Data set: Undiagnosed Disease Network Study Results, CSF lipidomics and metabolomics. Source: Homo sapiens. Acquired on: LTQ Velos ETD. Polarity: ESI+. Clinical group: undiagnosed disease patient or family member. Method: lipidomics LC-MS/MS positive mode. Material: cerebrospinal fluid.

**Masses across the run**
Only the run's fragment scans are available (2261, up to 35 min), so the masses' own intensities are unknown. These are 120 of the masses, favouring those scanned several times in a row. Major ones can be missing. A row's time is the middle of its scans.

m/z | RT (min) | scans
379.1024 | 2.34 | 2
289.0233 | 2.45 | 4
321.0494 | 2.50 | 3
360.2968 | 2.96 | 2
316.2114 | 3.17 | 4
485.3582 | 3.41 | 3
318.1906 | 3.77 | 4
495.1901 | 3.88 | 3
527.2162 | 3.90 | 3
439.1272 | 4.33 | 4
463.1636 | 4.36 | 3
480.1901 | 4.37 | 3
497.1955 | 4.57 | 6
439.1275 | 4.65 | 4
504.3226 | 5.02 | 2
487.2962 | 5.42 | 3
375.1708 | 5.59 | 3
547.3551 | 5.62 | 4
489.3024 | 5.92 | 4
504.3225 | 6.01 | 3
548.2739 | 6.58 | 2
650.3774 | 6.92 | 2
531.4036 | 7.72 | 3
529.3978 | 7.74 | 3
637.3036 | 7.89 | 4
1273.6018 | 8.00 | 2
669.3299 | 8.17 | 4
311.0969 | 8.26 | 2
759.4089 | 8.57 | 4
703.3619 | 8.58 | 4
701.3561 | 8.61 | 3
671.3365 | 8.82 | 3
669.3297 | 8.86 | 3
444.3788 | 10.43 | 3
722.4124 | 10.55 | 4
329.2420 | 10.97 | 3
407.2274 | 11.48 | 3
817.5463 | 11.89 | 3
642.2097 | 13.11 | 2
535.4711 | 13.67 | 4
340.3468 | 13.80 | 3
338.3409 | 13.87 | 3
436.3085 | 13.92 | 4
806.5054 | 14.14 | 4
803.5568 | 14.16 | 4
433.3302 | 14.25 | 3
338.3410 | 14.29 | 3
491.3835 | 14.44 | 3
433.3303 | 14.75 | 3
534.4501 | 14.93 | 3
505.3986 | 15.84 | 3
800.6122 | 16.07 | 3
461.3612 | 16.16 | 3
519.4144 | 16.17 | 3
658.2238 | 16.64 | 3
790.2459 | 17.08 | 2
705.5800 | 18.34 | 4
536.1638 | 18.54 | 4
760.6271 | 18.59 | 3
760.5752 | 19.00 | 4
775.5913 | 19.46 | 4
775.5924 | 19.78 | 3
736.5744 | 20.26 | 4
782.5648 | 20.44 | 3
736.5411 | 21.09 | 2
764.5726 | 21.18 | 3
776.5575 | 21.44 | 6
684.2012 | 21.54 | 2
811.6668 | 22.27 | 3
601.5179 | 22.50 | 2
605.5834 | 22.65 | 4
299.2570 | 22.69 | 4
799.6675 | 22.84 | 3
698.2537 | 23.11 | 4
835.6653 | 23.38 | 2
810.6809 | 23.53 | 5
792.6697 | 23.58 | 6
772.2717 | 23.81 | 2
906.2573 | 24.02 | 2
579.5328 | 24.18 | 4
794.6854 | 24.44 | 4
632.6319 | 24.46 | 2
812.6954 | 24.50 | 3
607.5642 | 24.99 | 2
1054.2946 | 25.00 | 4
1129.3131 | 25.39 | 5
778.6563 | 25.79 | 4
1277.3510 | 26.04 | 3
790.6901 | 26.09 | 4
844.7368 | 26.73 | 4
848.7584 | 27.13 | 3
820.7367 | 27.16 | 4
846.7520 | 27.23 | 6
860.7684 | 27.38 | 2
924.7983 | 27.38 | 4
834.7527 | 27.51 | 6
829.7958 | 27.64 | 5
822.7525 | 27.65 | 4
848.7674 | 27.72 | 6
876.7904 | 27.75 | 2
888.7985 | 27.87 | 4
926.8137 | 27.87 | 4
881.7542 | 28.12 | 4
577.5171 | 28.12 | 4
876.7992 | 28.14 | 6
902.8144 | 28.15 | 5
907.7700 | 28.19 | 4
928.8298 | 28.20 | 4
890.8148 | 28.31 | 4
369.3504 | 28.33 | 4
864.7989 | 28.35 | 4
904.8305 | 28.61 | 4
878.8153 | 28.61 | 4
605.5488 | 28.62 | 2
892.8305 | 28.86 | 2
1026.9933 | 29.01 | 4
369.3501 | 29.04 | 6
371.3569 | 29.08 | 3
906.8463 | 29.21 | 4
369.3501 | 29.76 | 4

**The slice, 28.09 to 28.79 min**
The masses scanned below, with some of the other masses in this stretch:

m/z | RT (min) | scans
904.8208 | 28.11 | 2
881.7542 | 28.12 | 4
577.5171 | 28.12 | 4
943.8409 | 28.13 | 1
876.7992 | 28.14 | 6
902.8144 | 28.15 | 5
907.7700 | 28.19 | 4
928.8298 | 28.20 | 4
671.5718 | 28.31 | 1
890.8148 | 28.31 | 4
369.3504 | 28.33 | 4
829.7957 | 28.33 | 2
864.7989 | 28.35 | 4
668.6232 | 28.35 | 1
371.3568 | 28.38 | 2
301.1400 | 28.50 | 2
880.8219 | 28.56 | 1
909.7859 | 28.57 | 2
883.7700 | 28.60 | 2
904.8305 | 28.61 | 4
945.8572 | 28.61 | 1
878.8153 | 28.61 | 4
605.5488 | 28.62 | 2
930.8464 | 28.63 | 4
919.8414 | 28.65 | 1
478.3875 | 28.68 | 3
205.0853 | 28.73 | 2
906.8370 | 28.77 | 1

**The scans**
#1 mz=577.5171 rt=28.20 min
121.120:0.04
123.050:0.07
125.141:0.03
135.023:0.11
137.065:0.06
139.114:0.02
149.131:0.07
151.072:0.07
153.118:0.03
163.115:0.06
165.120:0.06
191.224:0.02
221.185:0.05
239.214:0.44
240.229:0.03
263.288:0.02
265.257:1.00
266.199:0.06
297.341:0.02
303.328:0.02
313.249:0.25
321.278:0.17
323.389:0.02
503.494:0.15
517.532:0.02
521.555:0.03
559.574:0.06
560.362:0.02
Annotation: Best ion formula, uncertain: C37H69O4+.

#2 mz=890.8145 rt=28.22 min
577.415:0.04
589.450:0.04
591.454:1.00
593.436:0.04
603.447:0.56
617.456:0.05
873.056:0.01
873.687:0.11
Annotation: Ion formula C56H108NO6+; adduct and structure open. A better scan would help confirm this. Some main peaks are unassigned, so the spectrum may be mixed.

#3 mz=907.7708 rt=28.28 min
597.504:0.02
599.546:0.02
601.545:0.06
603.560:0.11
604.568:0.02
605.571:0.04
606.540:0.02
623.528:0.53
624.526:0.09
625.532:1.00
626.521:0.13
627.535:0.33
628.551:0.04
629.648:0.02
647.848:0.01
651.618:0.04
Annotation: Ion formula C57H104NaO6+; adduct and structure open. A better scan would help confirm this.

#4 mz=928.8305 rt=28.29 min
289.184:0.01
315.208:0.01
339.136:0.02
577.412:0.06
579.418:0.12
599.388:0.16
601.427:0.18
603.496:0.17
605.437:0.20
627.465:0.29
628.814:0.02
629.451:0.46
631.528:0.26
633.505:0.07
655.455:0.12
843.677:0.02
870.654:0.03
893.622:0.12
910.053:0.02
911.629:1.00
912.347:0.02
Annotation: Best ion formula, uncertain: C59H110NO6+. Some main peaks are unassigned, so the spectrum may be mixed.

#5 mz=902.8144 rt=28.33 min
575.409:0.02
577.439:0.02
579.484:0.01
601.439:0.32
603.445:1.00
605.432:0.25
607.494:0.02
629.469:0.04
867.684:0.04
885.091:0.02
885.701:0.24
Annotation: Ion formula C57H108NO6+; adduct and structure open. A better scan would help confirm this. Some main peaks are unassigned, so the spectrum may be mixed.

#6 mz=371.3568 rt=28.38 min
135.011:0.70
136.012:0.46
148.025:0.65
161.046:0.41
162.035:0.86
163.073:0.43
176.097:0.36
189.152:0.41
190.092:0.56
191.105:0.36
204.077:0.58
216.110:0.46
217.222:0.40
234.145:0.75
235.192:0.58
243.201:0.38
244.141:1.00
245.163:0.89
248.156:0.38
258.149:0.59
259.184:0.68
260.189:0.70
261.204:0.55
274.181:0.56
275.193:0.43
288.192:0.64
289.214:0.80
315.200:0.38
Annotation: Best ion formula, uncertain: C27H45+. The selected precursor is its M+2 isotope peak.

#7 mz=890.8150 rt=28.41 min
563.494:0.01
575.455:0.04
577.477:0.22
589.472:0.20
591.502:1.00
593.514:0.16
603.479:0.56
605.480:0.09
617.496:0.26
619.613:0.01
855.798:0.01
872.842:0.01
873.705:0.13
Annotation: Ion formula C56H108NO6+; adduct and structure open. A better scan would help confirm this.

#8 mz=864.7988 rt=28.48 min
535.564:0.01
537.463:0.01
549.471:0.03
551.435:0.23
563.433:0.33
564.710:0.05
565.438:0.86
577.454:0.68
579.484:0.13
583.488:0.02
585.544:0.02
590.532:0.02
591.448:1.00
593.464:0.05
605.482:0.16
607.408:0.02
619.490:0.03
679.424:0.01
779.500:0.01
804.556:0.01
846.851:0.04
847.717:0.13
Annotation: Ion formula C54H106NO6+; adduct and structure open. A better scan would help confirm this. Some main peaks are unassigned, so the spectrum may be mixed.

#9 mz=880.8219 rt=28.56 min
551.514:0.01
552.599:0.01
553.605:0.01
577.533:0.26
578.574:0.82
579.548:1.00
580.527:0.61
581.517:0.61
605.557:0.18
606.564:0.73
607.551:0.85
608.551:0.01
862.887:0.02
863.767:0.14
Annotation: Ion formula C55H108NO6+; adduct and structure open. The selected precursor is its M+2 isotope peak.

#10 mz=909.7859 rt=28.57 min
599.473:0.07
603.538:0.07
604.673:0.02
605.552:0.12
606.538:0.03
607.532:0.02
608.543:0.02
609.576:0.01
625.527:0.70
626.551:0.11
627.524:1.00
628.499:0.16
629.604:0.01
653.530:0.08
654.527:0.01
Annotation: Ion formula C57H106NaO6+; adduct and structure open. A better scan would help confirm this. Some main peaks are unassigned, so the spectrum may be mixed.

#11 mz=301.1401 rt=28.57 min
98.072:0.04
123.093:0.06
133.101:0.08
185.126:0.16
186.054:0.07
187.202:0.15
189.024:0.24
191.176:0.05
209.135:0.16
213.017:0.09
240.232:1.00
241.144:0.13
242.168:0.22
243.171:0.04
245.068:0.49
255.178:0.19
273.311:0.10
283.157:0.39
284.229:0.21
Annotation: Best ion formula, uncertain: C16H22NaO4+. A better scan would help confirm this.

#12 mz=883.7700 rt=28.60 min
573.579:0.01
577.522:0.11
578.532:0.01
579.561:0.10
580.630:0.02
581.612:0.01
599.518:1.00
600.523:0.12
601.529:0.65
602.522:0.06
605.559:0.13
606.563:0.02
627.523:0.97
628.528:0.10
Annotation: Ion formula C55H104NaO6+; adduct and structure open. A better scan would help confirm this.

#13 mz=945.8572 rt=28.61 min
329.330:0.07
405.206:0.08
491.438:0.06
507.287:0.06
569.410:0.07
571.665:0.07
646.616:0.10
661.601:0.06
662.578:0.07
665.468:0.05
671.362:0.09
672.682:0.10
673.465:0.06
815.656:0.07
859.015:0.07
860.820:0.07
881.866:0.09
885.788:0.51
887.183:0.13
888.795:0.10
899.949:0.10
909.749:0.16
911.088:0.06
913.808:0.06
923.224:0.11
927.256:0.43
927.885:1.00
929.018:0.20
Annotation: Best ion formula, uncertain: C59H113N2O6+. Another ion of the same compound would help confirm this.

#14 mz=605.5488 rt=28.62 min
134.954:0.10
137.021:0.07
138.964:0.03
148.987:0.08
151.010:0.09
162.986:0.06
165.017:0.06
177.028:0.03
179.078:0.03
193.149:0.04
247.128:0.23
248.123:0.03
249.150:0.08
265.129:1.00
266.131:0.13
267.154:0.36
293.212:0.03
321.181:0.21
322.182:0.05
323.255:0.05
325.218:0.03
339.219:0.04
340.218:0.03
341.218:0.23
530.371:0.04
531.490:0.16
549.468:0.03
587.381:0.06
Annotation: Ion formula C39H73O4+; adduct and structure open. A better scan would help confirm this.

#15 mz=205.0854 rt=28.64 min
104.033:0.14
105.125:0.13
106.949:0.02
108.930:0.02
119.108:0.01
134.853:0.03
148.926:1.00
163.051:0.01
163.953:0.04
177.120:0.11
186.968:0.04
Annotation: Best ion formula, uncertain: C12H13O3+. A better scan would help confirm this. Some main peaks are unassigned, so the spectrum may be mixed.

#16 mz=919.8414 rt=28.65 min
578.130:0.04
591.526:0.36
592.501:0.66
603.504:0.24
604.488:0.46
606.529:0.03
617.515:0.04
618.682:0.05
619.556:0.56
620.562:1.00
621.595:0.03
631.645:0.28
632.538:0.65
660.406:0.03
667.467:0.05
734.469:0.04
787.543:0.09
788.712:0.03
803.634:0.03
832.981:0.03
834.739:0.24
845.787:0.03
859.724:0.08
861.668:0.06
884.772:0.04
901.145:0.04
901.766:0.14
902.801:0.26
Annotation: Best ion formula, uncertain: C57H111N2O6+. Another ion of the same compound would help confirm this.

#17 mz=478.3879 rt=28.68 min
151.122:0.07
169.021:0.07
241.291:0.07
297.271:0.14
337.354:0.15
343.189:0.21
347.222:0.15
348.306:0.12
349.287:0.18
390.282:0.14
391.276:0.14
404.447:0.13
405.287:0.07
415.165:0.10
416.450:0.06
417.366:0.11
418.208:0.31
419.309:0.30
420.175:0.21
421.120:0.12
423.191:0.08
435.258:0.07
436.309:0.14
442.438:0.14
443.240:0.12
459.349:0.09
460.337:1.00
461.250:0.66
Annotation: Best ion formula, uncertain: C29H52NO4+. A better scan would help confirm this. Some main peaks are unassigned, so the spectrum may be mixed.

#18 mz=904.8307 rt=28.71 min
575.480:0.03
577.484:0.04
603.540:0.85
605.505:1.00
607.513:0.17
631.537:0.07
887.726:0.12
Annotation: Ion formula C57H110NO6+; adduct and structure open. A better scan would help confirm this.

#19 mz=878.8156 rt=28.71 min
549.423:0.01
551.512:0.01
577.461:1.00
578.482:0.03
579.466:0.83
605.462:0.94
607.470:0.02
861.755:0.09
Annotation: Best ion formula, uncertain: C55H108NO6+. Some main peaks are unassigned, so the spectrum may be mixed.

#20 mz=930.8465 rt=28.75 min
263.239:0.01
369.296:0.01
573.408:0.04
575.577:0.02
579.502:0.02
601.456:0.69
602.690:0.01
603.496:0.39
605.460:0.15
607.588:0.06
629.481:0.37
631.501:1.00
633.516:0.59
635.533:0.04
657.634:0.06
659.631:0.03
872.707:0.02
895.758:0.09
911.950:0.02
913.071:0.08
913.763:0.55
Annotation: Best ion formula, uncertain: C59H112NO6+. Some main peaks are unassigned, so the spectrum may be mixed.

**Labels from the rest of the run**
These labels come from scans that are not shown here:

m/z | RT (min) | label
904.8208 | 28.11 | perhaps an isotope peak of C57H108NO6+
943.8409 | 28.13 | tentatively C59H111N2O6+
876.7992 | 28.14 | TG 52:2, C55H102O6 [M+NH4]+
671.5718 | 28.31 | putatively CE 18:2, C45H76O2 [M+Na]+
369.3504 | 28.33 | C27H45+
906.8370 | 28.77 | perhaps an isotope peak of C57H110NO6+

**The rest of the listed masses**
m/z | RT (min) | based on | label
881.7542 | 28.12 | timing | probably [M+Na]+ of the molecule that gives 876.7992 (TG 52:2)
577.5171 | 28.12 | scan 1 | tentatively C37H69O4+
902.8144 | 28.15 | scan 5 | probably C57H108NO6+ (the spectrum may be mixed)
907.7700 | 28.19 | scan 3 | probably C57H104NaO6+
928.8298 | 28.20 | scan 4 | tentatively C59H110NO6+ (the spectrum may be mixed)
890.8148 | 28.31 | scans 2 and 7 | probably C56H108NO6+ (the spectrum may be mixed)
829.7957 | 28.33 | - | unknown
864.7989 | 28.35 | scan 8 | probably C54H106NO6+ (the spectrum may be mixed)
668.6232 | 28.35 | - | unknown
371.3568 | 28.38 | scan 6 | perhaps an isotope peak of C27H45+
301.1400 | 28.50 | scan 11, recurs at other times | tentatively C16H22NaO4+ (perhaps background, or a peak's tail)
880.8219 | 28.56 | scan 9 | perhaps an isotope peak of C55H108NO6+
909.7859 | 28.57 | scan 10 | probably C57H106NaO6+ (the spectrum may be mixed)
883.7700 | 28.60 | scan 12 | probably C55H104NaO6+
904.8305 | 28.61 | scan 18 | probably C57H110NO6+
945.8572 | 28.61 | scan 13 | tentatively C59H113N2O6+
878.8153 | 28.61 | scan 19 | tentatively C55H108NO6+ (the spectrum may be mixed)
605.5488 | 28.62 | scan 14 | probably C39H73O4+
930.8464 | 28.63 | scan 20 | tentatively C59H112NO6+ (the spectrum may be mixed)
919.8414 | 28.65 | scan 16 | tentatively C57H111N2O6+
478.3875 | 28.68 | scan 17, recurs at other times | tentatively C29H52NO4+ (the spectrum may be mixed) (perhaps background, or a peak's tail)
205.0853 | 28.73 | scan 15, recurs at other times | tentatively C12H13O3+ (the spectrum may be mixed) (perhaps background, or a peak's tail)

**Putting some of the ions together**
- At 28.14 min, 2 masses probably come from one molecule, TG 52:2 (C55H102O6): 876.7992 [M+NH4]+ and 881.7542 [M+Na]+.